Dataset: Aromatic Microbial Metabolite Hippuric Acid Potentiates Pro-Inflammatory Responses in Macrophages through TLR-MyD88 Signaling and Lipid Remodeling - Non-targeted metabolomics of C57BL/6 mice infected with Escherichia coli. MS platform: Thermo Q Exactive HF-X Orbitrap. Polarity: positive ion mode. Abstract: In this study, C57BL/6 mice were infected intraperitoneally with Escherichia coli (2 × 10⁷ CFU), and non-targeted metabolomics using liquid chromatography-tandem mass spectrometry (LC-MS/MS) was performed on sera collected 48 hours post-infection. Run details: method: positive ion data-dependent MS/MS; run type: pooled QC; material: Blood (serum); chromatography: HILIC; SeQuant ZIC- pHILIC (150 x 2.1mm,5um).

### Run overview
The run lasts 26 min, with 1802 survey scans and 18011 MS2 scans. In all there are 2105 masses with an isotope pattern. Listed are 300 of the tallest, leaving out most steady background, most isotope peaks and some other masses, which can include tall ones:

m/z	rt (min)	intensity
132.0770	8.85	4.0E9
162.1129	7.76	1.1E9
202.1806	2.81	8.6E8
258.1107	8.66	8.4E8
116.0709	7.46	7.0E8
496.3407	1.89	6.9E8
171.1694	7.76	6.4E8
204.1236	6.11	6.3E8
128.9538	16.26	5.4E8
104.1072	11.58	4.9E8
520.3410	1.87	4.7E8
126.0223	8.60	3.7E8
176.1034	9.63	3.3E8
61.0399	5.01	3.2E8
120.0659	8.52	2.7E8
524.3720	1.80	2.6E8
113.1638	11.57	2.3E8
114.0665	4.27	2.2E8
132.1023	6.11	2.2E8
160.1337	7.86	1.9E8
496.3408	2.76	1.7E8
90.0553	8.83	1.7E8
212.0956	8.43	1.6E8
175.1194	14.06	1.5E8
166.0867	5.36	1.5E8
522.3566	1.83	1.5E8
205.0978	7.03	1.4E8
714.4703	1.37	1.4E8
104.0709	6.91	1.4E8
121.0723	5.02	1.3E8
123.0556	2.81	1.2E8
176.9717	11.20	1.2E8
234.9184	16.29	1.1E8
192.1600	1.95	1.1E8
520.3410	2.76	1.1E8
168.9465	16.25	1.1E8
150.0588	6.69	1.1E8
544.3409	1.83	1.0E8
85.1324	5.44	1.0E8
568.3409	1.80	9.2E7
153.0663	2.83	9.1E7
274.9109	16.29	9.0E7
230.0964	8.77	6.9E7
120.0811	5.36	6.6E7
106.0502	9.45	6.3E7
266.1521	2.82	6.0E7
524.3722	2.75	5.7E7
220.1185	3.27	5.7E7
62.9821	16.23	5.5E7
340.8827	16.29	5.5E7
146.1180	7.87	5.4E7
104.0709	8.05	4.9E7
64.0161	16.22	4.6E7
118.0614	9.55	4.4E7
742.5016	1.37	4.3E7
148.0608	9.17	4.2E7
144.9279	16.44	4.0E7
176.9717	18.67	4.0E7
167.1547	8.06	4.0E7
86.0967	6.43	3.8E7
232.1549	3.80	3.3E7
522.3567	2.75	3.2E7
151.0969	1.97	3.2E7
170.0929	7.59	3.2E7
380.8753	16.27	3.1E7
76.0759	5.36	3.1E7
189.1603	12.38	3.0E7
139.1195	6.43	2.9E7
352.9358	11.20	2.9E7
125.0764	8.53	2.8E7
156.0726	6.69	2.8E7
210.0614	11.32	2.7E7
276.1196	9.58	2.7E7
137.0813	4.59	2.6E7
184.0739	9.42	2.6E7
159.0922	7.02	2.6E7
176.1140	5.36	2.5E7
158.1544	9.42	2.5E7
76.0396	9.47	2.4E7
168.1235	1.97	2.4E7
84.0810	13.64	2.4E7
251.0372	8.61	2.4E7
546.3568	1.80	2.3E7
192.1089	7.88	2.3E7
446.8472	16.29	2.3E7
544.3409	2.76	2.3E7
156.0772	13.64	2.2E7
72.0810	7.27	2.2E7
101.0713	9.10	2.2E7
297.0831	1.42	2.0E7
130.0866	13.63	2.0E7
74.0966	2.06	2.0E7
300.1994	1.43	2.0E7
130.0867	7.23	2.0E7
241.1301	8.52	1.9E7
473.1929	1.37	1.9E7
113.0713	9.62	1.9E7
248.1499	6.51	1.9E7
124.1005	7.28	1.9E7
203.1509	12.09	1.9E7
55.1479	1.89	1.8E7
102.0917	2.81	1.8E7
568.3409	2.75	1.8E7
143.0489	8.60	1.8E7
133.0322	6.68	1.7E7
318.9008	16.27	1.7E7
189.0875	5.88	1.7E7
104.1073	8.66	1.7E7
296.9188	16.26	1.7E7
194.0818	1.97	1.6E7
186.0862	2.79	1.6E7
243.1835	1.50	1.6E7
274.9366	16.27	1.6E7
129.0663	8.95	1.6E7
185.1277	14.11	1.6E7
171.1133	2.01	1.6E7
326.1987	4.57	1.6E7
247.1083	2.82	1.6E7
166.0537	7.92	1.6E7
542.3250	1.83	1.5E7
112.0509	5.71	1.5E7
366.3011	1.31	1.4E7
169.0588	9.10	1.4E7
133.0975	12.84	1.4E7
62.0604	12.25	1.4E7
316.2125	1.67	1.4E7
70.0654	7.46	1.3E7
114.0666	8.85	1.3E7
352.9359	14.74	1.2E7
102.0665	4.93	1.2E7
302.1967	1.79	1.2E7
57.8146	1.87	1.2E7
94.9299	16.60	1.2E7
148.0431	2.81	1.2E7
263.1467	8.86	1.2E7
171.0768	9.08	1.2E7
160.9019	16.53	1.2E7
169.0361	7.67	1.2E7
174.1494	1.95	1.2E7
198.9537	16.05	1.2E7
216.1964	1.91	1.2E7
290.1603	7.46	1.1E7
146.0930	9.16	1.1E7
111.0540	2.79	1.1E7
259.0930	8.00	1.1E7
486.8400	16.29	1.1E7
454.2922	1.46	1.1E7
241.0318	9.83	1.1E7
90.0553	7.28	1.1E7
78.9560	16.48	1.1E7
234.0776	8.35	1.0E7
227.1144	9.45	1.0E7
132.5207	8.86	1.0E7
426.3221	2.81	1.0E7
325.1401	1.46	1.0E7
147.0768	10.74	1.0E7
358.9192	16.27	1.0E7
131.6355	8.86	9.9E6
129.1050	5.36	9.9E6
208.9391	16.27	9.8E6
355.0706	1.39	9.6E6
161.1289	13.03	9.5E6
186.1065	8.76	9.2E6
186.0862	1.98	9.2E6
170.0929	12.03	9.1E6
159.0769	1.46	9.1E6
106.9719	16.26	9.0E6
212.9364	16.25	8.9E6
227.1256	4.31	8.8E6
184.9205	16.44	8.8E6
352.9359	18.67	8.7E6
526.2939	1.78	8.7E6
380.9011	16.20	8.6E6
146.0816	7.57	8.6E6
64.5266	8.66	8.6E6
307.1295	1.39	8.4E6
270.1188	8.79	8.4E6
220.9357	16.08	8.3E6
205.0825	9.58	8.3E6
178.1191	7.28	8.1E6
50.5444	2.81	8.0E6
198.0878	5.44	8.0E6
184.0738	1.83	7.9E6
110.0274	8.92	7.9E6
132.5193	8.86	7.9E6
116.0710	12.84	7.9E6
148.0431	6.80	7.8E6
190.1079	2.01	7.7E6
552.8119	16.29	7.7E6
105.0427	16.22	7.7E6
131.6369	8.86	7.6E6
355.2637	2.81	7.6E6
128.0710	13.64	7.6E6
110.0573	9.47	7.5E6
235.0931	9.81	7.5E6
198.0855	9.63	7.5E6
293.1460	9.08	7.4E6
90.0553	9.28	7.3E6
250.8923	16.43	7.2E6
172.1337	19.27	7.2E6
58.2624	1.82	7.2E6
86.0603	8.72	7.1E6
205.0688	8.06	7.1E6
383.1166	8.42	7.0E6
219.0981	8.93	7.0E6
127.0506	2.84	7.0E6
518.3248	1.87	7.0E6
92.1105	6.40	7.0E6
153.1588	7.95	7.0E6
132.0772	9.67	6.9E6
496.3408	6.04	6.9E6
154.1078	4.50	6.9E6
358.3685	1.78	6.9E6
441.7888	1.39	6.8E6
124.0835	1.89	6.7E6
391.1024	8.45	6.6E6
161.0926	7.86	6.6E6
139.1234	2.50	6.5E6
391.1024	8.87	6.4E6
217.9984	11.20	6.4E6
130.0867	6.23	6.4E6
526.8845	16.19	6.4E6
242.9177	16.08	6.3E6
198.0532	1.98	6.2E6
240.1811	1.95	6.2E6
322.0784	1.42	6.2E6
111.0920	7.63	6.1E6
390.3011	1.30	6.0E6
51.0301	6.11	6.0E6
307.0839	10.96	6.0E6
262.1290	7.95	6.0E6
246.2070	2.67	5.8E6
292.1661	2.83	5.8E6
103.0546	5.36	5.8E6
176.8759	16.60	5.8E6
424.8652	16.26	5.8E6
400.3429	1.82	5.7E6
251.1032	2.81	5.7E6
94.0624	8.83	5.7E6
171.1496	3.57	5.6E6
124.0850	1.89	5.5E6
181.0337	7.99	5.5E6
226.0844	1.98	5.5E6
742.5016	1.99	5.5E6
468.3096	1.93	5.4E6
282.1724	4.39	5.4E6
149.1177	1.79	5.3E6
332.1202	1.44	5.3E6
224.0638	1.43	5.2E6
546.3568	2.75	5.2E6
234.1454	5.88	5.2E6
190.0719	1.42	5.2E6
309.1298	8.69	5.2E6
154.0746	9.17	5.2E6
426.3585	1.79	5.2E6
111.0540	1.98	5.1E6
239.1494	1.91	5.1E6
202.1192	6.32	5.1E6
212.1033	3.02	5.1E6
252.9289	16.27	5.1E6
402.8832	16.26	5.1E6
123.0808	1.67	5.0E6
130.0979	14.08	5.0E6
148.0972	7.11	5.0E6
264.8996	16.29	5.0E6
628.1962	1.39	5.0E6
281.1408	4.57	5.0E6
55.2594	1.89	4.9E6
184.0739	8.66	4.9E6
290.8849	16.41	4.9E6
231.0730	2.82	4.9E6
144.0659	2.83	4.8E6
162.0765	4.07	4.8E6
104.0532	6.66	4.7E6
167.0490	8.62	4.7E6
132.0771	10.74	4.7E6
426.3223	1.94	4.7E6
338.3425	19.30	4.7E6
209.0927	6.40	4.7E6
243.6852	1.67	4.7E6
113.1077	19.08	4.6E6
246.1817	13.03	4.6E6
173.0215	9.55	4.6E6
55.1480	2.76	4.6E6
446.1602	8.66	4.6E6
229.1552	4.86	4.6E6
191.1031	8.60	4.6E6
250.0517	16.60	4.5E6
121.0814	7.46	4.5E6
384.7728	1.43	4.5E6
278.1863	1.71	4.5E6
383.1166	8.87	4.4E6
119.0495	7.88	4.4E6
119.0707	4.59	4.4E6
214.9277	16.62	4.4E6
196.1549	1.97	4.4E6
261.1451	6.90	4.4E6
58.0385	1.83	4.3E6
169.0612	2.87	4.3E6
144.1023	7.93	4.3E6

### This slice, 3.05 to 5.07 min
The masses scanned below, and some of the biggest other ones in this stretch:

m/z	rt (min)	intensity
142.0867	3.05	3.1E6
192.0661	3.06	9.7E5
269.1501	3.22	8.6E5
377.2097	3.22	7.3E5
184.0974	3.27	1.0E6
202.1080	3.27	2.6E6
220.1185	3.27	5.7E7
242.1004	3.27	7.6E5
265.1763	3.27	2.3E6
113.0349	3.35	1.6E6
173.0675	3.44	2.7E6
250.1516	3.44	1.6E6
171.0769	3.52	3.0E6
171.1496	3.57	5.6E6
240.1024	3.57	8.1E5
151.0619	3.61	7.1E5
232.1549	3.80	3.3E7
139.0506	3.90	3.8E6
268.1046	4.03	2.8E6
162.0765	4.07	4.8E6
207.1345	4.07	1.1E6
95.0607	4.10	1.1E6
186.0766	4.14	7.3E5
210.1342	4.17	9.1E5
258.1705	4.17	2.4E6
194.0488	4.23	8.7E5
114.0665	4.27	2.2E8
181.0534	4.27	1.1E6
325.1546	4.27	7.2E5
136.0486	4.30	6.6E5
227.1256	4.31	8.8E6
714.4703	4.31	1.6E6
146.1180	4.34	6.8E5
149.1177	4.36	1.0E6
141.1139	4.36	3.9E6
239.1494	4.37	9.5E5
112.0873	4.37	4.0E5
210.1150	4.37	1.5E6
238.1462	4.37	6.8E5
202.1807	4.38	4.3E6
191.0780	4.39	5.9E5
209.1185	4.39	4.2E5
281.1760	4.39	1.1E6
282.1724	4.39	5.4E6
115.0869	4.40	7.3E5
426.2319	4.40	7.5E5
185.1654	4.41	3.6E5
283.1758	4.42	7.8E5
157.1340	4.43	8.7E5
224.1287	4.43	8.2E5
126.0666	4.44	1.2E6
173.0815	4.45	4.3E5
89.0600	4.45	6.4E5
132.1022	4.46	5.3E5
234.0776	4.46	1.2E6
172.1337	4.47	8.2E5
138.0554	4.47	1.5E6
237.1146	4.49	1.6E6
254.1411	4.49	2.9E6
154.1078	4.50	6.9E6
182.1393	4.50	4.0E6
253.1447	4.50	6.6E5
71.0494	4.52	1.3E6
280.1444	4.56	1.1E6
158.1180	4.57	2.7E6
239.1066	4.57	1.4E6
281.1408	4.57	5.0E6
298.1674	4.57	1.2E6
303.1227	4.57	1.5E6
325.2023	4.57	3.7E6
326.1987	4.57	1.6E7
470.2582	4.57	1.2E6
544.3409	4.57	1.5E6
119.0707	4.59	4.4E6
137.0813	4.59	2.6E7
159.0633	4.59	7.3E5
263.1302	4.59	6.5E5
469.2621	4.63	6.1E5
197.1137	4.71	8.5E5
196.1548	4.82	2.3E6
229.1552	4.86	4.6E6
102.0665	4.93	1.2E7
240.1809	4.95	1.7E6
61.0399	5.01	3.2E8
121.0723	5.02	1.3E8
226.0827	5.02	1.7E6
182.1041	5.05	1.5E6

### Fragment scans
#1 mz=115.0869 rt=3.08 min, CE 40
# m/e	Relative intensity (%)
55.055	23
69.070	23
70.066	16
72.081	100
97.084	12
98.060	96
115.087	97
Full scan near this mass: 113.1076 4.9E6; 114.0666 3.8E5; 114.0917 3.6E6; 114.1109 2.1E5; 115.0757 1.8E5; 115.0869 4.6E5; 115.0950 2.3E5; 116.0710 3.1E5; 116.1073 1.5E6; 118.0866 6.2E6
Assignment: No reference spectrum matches. Candidate ion formulas, none certain: C5H11N2O+ 0.97. If right, neutral C5H10N2O, [M+H]+. Under C5H11N2O+: fragments: 98.060 C5H8NO+, 72.081 C4H10N+, 70.066 C4H8N+, 55.055 C4H7+. Mass differences fit NH3 to 98.060, HNCO to 72.081. The spectrum may be mixed.

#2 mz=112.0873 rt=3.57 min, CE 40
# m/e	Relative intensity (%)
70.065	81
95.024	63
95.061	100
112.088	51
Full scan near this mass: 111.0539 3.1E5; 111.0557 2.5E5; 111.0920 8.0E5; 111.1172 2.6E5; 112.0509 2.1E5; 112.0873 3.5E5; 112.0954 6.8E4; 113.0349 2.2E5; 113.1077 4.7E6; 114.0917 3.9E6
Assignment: Ion C5H10N3+, likely [M+H]+ of C5H9N3; structure open. The spectrum may be mixed.
Candidates for C5H9N3 [M+H]+, with the chance of each:
- Betazole, NCCc1ccn[nH]1 (30%)
- none of these (70%)
Annotated peaks:
- m/z 112.088 precursor
- m/z 95.061 C5H7N2+ loss of NH3
- m/z 70.065 C4H8N+ loss of CH2N2

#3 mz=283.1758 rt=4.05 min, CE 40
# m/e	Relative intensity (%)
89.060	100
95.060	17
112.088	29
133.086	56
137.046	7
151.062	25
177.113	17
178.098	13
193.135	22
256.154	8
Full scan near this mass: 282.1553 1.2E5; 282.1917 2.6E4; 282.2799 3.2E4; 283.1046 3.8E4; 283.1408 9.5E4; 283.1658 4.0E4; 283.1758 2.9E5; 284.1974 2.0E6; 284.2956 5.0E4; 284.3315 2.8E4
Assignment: [M+H]+ of C12H26O7, probably Hexaethylene glycol, OCCOCCOCCOCCOCCOCCO. Class: Organooxygen compounds.
Candidates for C12H26O7 [M+H]+, with the chance of each:
- Hexaethylene glycol, OCCOCCOCCOCCOCCOCCO (71%)
- none of these (29%)
Annotated peaks:
- m/z 177.113 C8H17O4+ loss of C4H10O3
- m/z 133.086 C6H13O3+ loss of C6H14O4
- m/z 89.060 C4H9O2+ loss of C8H18O5

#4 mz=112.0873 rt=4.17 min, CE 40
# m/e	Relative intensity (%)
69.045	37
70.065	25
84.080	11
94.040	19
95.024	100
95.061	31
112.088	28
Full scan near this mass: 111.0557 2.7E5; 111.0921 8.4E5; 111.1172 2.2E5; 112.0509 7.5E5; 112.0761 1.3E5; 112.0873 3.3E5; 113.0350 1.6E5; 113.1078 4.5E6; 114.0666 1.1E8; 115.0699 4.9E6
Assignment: Ion C5H10N3+, likely [M+H]+ of C5H9N3; structure open. The spectrum may be mixed.

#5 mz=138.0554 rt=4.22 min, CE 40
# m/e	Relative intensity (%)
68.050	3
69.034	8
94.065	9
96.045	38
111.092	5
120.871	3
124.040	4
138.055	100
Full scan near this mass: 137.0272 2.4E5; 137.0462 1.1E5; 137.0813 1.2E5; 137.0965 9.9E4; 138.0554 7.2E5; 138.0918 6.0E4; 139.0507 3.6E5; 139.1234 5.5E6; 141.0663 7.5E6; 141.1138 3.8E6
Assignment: Ion formula C7H8NO2+; adduct and structure open. Class: Pyridines and derivatives. Possibly formed in the source.
Annotated peaks:
- m/z 138.055 precursor
- m/z 124.040 C6H6NO2+ loss of CH2
- m/z 96.045 C5H6NO+ loss of C2H2O
- m/z 94.065 C6H8N+ loss of CO2
- m/z 69.034 C4H5O+ loss of C3H3NO
- m/z 68.050 C4H6N+ loss of C3H2O2

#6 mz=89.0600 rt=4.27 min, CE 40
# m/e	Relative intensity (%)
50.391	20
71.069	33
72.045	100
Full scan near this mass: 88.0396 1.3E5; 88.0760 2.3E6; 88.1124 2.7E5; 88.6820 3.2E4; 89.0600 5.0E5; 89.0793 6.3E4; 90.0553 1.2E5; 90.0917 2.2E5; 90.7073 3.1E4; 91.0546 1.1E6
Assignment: Best ion formula, uncertain: C4H9O2+. Possibly formed in the source. Some main peaks are unassigned, so the spectrum may be mixed.

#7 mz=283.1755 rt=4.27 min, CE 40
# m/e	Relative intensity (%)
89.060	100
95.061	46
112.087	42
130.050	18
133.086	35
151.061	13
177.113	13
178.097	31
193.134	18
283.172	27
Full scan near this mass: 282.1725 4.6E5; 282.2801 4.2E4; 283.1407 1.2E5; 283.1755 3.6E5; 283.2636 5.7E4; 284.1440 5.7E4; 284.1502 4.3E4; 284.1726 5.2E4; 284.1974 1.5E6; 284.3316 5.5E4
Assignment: Tentatively Hexaethylene glycol, OCCOCCOCCOCCOCCOCCO or a related isomer (C12H26O7, [M+H]+).
Candidates for C12H26O7 [M+H]+, with the chance of each:
- Hexaethylene glycol, OCCOCCOCCOCCOCCOCCO (47%)
- none of these (53%)
Annotated peaks:
- m/z 177.113 C8H17O4+ loss of C4H10O3
- m/z 151.061 C5H11O5+ loss of C7H16O2
- m/z 133.086 C6H13O3+ loss of C6H14O4
- m/z 89.060 C4H9O2+ loss of C8H18O5

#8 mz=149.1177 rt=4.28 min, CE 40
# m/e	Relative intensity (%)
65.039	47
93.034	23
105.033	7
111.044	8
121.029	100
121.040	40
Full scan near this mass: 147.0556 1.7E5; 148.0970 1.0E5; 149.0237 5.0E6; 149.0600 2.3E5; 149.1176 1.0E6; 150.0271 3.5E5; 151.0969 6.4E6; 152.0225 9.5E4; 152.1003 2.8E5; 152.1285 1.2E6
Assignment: Best ion formula, uncertain: C7H17O3+. The spectrum may be mixed.

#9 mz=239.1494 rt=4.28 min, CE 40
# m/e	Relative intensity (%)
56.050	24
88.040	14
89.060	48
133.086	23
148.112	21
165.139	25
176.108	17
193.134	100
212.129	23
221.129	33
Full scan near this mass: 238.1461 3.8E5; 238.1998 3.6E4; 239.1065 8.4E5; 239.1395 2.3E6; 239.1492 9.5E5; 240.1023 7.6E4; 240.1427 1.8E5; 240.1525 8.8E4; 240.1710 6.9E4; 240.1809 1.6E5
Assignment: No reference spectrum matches. No formula scored well. Fragments with one fitting formula: 165.139 C10H17N2+, 133.086 C6H13O3+, 89.060 C4H9O2+, 88.040 C3H6NO2+, 56.050 C3H6N+. Often a marker: 133.086 (polyethylene glycol unit), 89.060 (polyethylene glycol unit); isomers are possible. The spectrum may be mixed.

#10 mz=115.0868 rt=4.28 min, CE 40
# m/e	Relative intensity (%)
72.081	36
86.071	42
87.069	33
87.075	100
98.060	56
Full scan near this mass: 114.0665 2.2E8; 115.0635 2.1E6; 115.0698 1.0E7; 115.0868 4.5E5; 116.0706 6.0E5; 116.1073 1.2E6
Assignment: Ion C5H11N2O+, likely [M+H]+ of C5H10N2O; structure open. The spectrum may be mixed.

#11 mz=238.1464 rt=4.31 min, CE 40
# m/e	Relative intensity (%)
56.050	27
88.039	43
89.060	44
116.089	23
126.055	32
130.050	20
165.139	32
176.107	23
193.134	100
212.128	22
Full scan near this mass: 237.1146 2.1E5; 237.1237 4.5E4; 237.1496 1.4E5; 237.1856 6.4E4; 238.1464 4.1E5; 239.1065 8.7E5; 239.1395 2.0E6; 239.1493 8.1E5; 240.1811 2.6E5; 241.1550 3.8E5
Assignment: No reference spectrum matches. No formula scored well. Fragments with one fitting formula: 89.060 C4H9O2+. Often a marker: 89.060 (polyethylene glycol unit); isomers are possible.

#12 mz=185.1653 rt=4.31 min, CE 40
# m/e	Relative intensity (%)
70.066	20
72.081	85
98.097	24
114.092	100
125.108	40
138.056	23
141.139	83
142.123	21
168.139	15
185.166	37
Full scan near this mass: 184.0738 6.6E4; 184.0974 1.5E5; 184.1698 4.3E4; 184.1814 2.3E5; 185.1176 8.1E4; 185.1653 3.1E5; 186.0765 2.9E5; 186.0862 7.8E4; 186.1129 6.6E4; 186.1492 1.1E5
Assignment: Ion formula C10H21N2O+; adduct and structure open.
Annotated peaks:
- m/z 185.166 precursor
- m/z 168.139 C10H18NO+ loss of NH3
- m/z 142.123 C8H16NO+ loss of C2H5N
- m/z 141.139 C8H17N2+ loss of C2H4O
- m/z 125.108 C7H13N2+ loss of C3H8O
- m/z 114.092 C6H12NO+ loss of C4H9N
- m/z 98.097 C6H12N+ loss of C4H9NO
- m/z 72.081 C4H10N+ loss of C6H11NO
- m/z 70.066 C4H8N+ loss of C6H13NO

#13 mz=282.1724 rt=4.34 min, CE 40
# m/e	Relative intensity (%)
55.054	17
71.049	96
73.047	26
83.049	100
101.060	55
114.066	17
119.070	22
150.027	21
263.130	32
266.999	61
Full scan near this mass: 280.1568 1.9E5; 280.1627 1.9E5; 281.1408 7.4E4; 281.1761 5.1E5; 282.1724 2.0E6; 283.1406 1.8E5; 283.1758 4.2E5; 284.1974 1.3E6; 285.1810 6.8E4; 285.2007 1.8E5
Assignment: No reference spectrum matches. No formula scored well. Fragments with one fitting formula: 119.070 C5H11O3+, 71.049 C4H7O+, 55.054 C4H7+.

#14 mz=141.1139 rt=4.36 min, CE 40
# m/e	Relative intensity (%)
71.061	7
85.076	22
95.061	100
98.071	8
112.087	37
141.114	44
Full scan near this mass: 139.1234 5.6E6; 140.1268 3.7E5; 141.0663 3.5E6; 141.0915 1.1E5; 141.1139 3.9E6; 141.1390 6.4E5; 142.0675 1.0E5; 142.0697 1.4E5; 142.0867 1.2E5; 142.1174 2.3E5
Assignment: [M+H]+ of C6H12N4; best candidate, uncertain: Methenamine, C1N2CN3CN1CN(C2)C3. Class: Diazinanes. The spectrum may be mixed.
Candidates for C6H12N4 [M+H]+, with the chance of each:
- Methenamine, C1N2CN3CN1CN(C2)C3 (65%)
- 1,3,5,7-tetrazatricyclo[5.1.1.13,5]decane, C1N2CN1CN1CN(C1)C2 (11%)
- 1,2,3,4,5,6,7,8-octahydropyrazino[2,3-b]pyrazine, C1CNC2=C(N1)NCCN2 (5%)
- 1,3,5-triazatricyclo[3.3.1.03,7]nonan-7-amine, NC12CN3CN(CN1C3)C2 (5%)
- none of these (14%)
Annotated peaks:
- m/z 141.114 precursor
- m/z 112.087 C5H10N3+ loss of CH3N
- m/z 98.071 C4H8N3+ loss of C2H5N
- m/z 95.061 C5H7N2+ loss of CH6N2
- m/z 85.076 C4H9N2+ loss of C2H4N2
- m/z 71.061 C3H7N2+ loss of C3H6N2

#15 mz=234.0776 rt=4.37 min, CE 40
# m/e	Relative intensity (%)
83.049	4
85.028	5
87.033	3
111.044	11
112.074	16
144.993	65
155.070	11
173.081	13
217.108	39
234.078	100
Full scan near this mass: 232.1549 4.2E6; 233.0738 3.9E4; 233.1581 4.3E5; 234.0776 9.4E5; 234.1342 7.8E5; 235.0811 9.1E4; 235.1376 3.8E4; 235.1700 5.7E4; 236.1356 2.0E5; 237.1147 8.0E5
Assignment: Ion C7H17NNaO4S+, likely [M+Na]+ of C7H17NO4S; structure open. Class: Organic sulfonic acids and derivatives.
Candidates for C7H17NO4S [M+Na]+, with the chance of each:
- C[N+](C)(CCO)CCCS(=O)(=O)[O-] (35%)
- none of these (65%)
Annotated peaks:
- m/z 234.078 precursor
- m/z 144.993 C3H6NaO3S+ loss of C4H11NO
- m/z 112.074 C4H11NNaO+ loss of C3H6O3S
- m/z 111.044 C6H7O2+
- m/z 85.028 C4H5O2+
- m/z 83.049 C5H7O+

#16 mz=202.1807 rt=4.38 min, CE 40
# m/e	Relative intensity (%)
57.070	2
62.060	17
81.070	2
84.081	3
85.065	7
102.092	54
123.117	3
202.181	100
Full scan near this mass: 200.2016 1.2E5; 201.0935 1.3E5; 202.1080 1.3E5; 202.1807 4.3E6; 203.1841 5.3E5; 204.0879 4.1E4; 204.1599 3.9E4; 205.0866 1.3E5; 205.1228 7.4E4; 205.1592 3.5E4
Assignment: [M+H]+ of 4-Hydroxy-1-(2-hydroxyethyl)-2,2,6,6-tetramethylpiperidine (C11H23NO2); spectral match. C(O)CN1C(C)(C)CC(O)CC1(C)C.
Annotated peaks:
- m/z 202.181 precursor
- m/z 123.117 C9H15+
- m/z 102.092 C5H12NO+ loss of C6H12O
- m/z 85.065 C5H9O+ loss of C6H15NO
- m/z 84.081 C5H10N+ tetrahydropyridinium (piperidine type)
- m/z 81.070 C6H9+
- m/z 62.060 C2H8NO+ loss of C9H16O

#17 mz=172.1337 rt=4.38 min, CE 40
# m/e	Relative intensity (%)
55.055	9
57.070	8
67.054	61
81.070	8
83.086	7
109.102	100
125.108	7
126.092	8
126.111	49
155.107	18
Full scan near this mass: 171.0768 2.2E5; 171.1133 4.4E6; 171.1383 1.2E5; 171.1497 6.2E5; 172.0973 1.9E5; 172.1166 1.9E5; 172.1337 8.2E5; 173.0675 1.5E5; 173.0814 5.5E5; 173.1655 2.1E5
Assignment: Ion formula C9H18NO2+; adduct and structure open.
Annotated peaks:
- m/z 155.107 C9H15O2+ loss of NH3
- m/z 109.102 C8H13+ loss of CH5NO2
- m/z 83.086 C6H11+ loss of C3H7NO2
- m/z 81.070 C6H9+ loss of C3H9NO2
- m/z 67.054 C5H7+ loss of C4H11NO2
- m/z 57.070 C4H9+ loss of C5H9NO2
- m/z 55.055 C4H7+ loss of C5H11NO2

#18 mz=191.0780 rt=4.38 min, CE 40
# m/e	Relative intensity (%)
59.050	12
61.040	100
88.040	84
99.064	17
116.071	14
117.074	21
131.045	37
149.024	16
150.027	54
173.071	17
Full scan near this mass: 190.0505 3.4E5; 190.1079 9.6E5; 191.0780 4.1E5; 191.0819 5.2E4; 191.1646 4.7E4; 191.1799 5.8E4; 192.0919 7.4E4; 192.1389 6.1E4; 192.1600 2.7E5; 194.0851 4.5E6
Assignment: Ion C5H11N4O4+, likely [M+H]+ of C5H10N4O4; structure open. Class: Carboxylic acids and derivatives.
Candidates for C5H10N4O4 [M+H]+, with the chance of each:
- 2,2-bis(carbamoylamino)propanoic acid, CC(NC(N)=O)(NC(N)=O)C(=O)O (21%)
- NC(=O)NC(CC(=O)O)NC(N)=O (in silico) (5%)
- none of these (74%)
Annotated peaks:
- m/z 131.045 C4H7N2O3+ loss of CH4N2O
- m/z 88.040 C3H6NO2+ loss of C2H5N3O2
- m/z 59.050 C3H7O+ loss of C2H4N4O3

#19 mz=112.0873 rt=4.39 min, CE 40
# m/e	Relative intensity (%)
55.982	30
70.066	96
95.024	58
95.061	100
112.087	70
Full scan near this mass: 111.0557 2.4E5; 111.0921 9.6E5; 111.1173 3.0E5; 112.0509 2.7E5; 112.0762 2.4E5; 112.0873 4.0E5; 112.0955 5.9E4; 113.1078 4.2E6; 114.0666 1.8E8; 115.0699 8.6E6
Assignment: Ion formula C5H10N3+; adduct and structure open. Possibly formed in the source.
Annotated peaks:
- m/z 112.087 precursor
- m/z 95.061 C5H7N2+ loss of NH3
- m/z 70.066 C4H8N+ loss of CH2N2

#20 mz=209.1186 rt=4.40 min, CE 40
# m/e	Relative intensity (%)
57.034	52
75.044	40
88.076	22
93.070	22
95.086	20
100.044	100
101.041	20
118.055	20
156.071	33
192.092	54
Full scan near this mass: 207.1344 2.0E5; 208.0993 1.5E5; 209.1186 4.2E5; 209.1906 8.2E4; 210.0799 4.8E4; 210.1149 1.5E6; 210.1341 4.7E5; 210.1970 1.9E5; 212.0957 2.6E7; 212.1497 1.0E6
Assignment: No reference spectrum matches. No formula scored well. Mass differences fit NH3 to 192.092, C3H9NO2 to 118.055. Fragments with one fitting formula: 95.086 C7H11+, 93.070 C7H9+, 88.076 C4H10NO+, 75.044 C3H7O2+, 57.034 C3H5O+.

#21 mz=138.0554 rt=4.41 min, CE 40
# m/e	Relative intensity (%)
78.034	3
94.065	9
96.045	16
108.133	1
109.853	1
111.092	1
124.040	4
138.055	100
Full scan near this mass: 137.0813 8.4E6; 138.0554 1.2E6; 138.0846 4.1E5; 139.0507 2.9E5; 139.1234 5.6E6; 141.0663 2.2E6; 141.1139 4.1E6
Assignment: Ion formula C7H8NO2+; adduct and structure open. Class: Pyridines and derivatives.
Annotated peaks:
- m/z 138.055 precursor
- m/z 124.040 C6H6NO2+ loss of CH2
- m/z 96.045 C5H6NO+ loss of C2H2O
- m/z 94.065 C6H8N+ loss of CO2
- m/z 78.034 C5H4N+ loss of C2H4O2

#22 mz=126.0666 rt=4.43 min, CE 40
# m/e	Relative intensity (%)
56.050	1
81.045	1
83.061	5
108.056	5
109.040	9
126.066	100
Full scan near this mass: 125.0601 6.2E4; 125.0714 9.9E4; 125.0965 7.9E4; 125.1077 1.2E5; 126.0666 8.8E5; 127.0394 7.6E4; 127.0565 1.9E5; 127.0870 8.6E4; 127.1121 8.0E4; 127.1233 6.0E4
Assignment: [M+H]+ of 5-methylcytosine (C5H7N3O); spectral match. Cc1cnc(=O)[nH]c1N. (Organoheterocyclic compounds > Diazines).
Annotated peaks:
- m/z 126.066 precursor
- m/z 109.040 C5H5N2O+ loss of NH3
- m/z 108.056 C5H6N3+ loss of H2O
- m/z 83.061 C4H7N2+ loss of HNCO
- m/z 81.045 C4H5N2+ loss of CH3NO
- m/z 56.050 C3H6N+ loss of C2H2N2O

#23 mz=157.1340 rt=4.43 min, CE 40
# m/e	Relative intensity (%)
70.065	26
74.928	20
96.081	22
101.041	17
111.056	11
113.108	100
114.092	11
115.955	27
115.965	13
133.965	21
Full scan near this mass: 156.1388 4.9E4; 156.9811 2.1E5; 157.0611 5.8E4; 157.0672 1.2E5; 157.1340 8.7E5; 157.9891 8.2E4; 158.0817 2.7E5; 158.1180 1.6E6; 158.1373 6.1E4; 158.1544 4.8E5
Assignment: Ion formula C8H17N2O+; adduct and structure open.
Annotated peaks:
- m/z 114.092 C6H12NO+ loss of C2H5N
- m/z 113.108 C6H13N2+ loss of C2H4O
- m/z 96.081 C6H10N+ loss of C2H7NO
- m/z 70.065 C4H8N+ loss of C4H9NO

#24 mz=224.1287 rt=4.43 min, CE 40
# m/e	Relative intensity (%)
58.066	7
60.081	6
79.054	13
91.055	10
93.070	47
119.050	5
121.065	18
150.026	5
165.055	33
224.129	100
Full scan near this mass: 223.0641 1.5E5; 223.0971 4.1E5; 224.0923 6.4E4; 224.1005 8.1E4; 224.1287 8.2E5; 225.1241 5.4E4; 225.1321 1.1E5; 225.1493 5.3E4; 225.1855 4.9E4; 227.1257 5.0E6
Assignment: Ion formula C12H18NO3+; adduct and structure open.
Candidates for C12H18NO3 [M]+, with the chance of each:
- tyrosine betaine, C[N+](C)(C)C(Cc1ccc(O)cc1)C(=O)O (10%)
- C[N+](C)(C)CC(OC(=O)O)c1ccccc1 (in silico) (5%)
- none of these (85%)
Annotated peaks:
- m/z 224.129 precursor
- m/z 165.055 C9H9O3+ loss of C3H9N
- m/z 121.065 C8H9O+ loss of C4H9NO2
- m/z 119.050 C8H7O+ loss of C4H11NO2
- m/z 93.070 C7H9+ loss of C5H9NO3
- m/z 91.055 C7H7+ loss of C5H11NO3
- m/z 79.054 C6H7+ loss of C6H11NO3
- m/z 60.081 C3H10N+ loss of C9H8O3
- m/z 58.066 C3H8N+ loss of C9H10O3

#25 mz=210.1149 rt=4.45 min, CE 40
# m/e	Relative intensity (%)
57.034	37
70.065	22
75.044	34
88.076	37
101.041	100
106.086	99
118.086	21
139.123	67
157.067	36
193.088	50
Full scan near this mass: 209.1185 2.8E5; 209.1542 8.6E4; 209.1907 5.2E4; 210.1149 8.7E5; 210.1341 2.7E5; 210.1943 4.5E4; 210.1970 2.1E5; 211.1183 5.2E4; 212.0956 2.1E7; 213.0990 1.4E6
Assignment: Best ion formula, uncertain: C11H16NO3+.

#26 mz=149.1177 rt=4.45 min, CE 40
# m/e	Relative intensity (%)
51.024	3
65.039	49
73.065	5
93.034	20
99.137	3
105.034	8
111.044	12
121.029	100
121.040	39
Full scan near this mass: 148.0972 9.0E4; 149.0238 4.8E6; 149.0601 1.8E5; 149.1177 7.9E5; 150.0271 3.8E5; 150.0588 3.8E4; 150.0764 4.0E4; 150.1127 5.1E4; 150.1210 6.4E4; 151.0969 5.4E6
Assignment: Best ion formula, uncertain: C7H17O3+. The spectrum may be mixed.

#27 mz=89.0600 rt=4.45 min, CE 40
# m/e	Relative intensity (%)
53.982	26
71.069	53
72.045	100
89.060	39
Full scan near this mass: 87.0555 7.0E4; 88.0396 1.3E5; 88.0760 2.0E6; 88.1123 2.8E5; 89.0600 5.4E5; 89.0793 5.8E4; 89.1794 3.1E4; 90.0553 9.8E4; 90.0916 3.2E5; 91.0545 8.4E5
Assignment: Best ion formula, uncertain: C4H9O2+. Possibly formed in the source.

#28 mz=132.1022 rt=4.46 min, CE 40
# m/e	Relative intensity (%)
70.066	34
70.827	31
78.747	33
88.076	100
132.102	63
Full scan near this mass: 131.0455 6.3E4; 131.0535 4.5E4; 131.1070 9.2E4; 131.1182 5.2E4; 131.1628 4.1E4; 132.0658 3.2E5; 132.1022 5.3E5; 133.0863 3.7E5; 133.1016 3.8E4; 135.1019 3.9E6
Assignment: Ion formula C6H14NO2+; adduct and structure open. This scan alone may not settle the call.
Annotated peaks:
- m/z 132.102 precursor
- m/z 88.076 C4H10NO+ loss of C2H4O
- m/z 70.066 C4H8N+ loss of C2H6O2

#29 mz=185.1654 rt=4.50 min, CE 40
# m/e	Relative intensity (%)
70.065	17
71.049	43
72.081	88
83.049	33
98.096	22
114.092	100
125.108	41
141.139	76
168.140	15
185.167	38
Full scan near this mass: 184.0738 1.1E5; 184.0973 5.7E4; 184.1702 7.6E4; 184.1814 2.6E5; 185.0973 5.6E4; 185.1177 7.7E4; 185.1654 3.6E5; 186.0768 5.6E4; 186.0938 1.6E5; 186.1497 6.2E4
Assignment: Ion formula C10H21N2O+; adduct and structure open.
Annotated peaks:
- m/z 185.167 precursor
- m/z 141.139 C8H17N2+ loss of C2H4O
- m/z 125.108 C7H13N2+ loss of C3H8O
- m/z 114.092 C6H12NO+ loss of C4H9N
- m/z 98.096 C6H12N+ loss of C4H9NO
- m/z 83.049 C5H7O+ loss of C5H14N2
- m/z 72.081 C4H10N+ loss of C6H11NO
- m/z 71.049 C4H7O+ loss of C6H14N2
- m/z 70.065 C4H8N+ loss of C6H13NO

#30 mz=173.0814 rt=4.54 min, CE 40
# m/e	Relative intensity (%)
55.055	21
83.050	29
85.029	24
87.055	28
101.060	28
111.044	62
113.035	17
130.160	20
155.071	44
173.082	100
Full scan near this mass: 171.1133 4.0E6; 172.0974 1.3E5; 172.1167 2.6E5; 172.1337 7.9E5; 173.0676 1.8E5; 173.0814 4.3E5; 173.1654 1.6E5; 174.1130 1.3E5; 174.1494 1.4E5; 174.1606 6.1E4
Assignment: Ion formula C8H13O4+; adduct and structure open. Possibly formed in the source.
Annotated peaks:
- m/z 173.082 precursor
- m/z 155.071 C8H11O3+ loss of H2O
- m/z 111.044 C6H7O2+ loss of C2H6O2
- m/z 101.060 C5H9O2+ loss of C3H4O2
- m/z 85.029 C4H5O2+ loss of C4H8O2
- m/z 83.050 C5H7O+ loss of C3H6O3
- m/z 55.055 C4H7+ loss of C4H6O4

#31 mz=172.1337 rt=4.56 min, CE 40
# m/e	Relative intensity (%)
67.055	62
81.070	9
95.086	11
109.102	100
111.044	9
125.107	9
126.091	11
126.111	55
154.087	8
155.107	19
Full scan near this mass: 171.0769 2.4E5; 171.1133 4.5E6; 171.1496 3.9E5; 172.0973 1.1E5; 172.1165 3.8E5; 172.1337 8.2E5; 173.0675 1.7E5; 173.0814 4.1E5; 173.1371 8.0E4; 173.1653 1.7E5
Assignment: Ion formula C9H18NO2+; adduct and structure open.
Annotated peaks:
- m/z 155.107 C9H15O2+ loss of NH3
- m/z 109.102 C8H13+ loss of CH5NO2
- m/z 95.086 C7H11+ loss of C2H7NO2
- m/z 81.070 C6H9+ loss of C3H9NO2
- m/z 67.055 C5H7+ loss of C4H11NO2

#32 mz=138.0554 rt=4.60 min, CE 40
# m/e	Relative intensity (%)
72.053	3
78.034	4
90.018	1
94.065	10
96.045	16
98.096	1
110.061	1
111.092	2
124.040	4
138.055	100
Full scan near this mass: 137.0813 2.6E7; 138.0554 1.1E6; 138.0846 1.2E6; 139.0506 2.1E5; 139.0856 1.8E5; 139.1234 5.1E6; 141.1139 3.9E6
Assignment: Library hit: Homarine; C7H7NO2; [M+H]+; C[n+]1ccccc1C(=O)[O-]. Class: Pyridines and derivatives.
Annotated peaks:
- m/z 138.055 precursor
- m/z 124.040 C6H6NO2+ loss of CH2
- m/z 110.061 C6H8NO+ loss of CO
- m/z 96.045 C5H6NO+ loss of C2H2O
- m/z 94.065 C6H8N+ loss of CO2
- m/z 78.034 C5H4N+ loss of C2H4O2

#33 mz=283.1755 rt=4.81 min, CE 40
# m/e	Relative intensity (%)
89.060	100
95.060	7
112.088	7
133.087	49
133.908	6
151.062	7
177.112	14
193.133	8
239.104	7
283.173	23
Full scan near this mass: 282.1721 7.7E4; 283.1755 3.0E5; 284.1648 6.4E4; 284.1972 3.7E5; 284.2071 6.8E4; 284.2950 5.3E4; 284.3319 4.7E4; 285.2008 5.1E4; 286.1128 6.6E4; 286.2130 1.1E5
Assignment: [M+H]+ of C12H26O7; best candidate, uncertain: Hexaethylene glycol, OCCOCCOCCOCCOCCOCCO. Another ion of the same compound would help confirm this.
Annotated peaks:
- m/z 283.173 precursor
- m/z 177.112 C8H17O4+ loss of C4H10O3
- m/z 133.087 C6H13O3+ loss of C6H14O4
- m/z 89.060 C4H9O2+ loss of C8H18O5

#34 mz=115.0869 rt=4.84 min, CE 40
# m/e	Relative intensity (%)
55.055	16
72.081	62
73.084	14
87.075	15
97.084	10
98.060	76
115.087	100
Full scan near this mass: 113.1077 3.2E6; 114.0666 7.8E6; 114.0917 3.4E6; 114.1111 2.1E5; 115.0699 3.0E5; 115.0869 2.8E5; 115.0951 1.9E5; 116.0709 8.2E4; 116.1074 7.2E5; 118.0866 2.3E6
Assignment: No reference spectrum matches. Candidate ion formulas, none certain: C5H11N2O+ 0.90. If right, neutral C5H10N2O, [M+H]+. Under C5H11N2O+: fragment formulas: 98.060 C5H8NO+, 72.081 C4H10N+, 55.055 C4H7+. Mass differences fit NH3 to 98.060, HNCO to 72.081. The spectrum may be mixed.

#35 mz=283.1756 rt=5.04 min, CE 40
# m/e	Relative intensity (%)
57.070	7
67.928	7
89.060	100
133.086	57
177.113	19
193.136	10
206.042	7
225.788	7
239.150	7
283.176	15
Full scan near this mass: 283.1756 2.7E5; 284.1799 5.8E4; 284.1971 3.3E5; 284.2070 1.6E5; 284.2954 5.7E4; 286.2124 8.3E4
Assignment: Ion formula C12H27O7+; adduct and structure open. Class: Organooxygen compounds.
Annotated peaks:
- m/z 283.176 precursor
- m/z 239.150 C10H23O6+ loss of C2H4O
- m/z 177.113 C8H17O4+ loss of C4H10O3
- m/z 133.086 C6H13O3+ loss of C6H14O4
- m/z 89.060 C4H9O2+ loss of C8H18O5
- m/z 57.070 C4H9+

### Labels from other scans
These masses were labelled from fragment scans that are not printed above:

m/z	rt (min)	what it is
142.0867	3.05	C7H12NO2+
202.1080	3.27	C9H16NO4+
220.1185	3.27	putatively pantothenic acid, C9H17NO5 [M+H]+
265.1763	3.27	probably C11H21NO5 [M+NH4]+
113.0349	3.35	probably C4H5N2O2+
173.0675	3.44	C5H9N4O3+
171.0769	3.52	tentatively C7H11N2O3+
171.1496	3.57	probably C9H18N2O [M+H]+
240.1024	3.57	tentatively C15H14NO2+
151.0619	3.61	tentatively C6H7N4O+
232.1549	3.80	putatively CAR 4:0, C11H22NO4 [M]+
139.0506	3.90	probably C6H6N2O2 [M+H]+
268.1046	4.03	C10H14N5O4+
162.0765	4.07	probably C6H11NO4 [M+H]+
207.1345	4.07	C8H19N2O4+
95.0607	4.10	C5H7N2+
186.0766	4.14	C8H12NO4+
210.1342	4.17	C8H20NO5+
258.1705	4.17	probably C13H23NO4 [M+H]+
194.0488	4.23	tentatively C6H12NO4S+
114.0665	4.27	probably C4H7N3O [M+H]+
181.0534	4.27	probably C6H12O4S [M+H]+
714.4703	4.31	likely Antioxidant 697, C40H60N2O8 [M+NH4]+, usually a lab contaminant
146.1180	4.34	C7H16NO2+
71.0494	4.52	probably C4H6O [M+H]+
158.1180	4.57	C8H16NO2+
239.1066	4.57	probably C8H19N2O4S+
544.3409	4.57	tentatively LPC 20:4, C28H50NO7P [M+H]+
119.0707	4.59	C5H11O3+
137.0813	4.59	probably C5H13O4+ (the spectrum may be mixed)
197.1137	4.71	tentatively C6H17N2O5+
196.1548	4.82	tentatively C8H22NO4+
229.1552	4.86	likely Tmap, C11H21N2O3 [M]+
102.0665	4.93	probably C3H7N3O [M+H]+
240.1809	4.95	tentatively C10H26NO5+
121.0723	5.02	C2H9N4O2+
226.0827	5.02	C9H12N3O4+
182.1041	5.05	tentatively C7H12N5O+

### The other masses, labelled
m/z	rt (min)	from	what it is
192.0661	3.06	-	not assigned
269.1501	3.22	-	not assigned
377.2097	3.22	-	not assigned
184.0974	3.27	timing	probably [M+H-2H2O]+ of the molecule that gives 220.1185 (putatively pantothenic acid)
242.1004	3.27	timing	probably [M+Na]+ of the molecule that gives 220.1185 (putatively pantothenic acid)
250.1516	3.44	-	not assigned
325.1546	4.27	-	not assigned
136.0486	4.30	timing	probably [M+Na]+ of the molecule that gives 114.0665 (C4H7N3O)
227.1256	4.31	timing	probably [2M+H]+ of the molecule that gives 114.0665 (C4H7N3O)
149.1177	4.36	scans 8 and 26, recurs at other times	tentatively C7H17O3+ (the spectrum may be mixed) (perhaps background, or a peak's tail)
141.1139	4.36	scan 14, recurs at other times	tentatively Methenamine, C6H12N4 [M+H]+ (the spectrum may be mixed), usually a lab contaminant (perhaps background, or a peak's tail)
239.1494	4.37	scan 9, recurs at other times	not assigned (perhaps background, or a peak's tail)
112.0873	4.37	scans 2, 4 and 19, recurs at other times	probably C5H9N3 [M+H]+ (the spectrum may be mixed) (perhaps background, or a peak's tail)
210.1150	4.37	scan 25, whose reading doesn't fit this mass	not assigned
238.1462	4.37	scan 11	not assigned
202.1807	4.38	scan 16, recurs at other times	putatively 4-Hydroxy-1-(2-hydroxyethyl)-2,2,6,6-tetramethylpiperidine, C11H23NO2 [M+H]+, usually a lab contaminant (perhaps background, or a peak's tail)
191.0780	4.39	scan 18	probably C5H10N4O4 [M+H]+
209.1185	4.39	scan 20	not assigned
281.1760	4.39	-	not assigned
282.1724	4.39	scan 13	not assigned
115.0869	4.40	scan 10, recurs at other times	probably C5H10N2O [M+H]+ (the spectrum may be mixed) (perhaps background, or a peak's tail)
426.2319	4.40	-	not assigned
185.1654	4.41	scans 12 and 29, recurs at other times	C10H21N2O+ (perhaps background, or a peak's tail)
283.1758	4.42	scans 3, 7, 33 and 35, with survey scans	probably an isotope peak of 282.1724, and not the ion that its scan alone suggests
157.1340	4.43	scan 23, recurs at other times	C8H17N2O+ (perhaps background, or a peak's tail)
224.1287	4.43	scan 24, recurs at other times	C12H18NO3+ (perhaps background, or a peak's tail)
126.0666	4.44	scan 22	putatively 5-methylcytosine, C5H7N3O [M+H]+
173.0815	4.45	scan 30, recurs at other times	C8H13O4+ (perhaps background, or a peak's tail)
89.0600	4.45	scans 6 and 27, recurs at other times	tentatively C4H9O2+ (the spectrum may be mixed) (perhaps background, or a peak's tail)
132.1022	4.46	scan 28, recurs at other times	probably C6H14NO2+ (perhaps background, or a peak's tail)
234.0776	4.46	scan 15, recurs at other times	probably C7H17NO4S [M+Na]+ (perhaps background, or a peak's tail)
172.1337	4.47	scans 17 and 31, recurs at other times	C9H18NO2+ (perhaps background, or a peak's tail)
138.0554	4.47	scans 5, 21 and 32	putatively Homarine, C7H7NO2 [M+H]+
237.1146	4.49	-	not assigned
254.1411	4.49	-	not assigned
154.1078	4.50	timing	probably [M+NH4]+ of the molecule that gives 137.0813 (C5H12O4)
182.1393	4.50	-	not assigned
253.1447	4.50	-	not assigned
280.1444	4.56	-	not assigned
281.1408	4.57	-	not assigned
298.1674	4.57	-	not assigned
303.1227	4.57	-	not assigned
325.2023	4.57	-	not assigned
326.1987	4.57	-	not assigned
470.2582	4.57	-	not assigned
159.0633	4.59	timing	probably [M+Na]+ of the molecule that gives 137.0813 (C5H12O4)
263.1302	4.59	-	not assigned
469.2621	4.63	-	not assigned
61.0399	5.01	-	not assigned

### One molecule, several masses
- At 3.27 min, 3 masses probably come from one molecule, putatively pantothenic acid (C9H17NO5): 220.1185 [M+H]+, 242.1004 [M+Na]+ and 184.0974 [M+H-2H2O]+.
- At 4.27 min, 3 masses probably come from one molecule, C4H7N3O: 114.0665 [M+H]+, 136.0486 [M+Na]+ and 227.1256 [2M+H]+.
- At 4.59 min, 3 masses probably come from one molecule, C5H12O4: 137.0813 [M+H]+, 159.0633 [M+Na]+ and 154.1078 [M+NH4]+.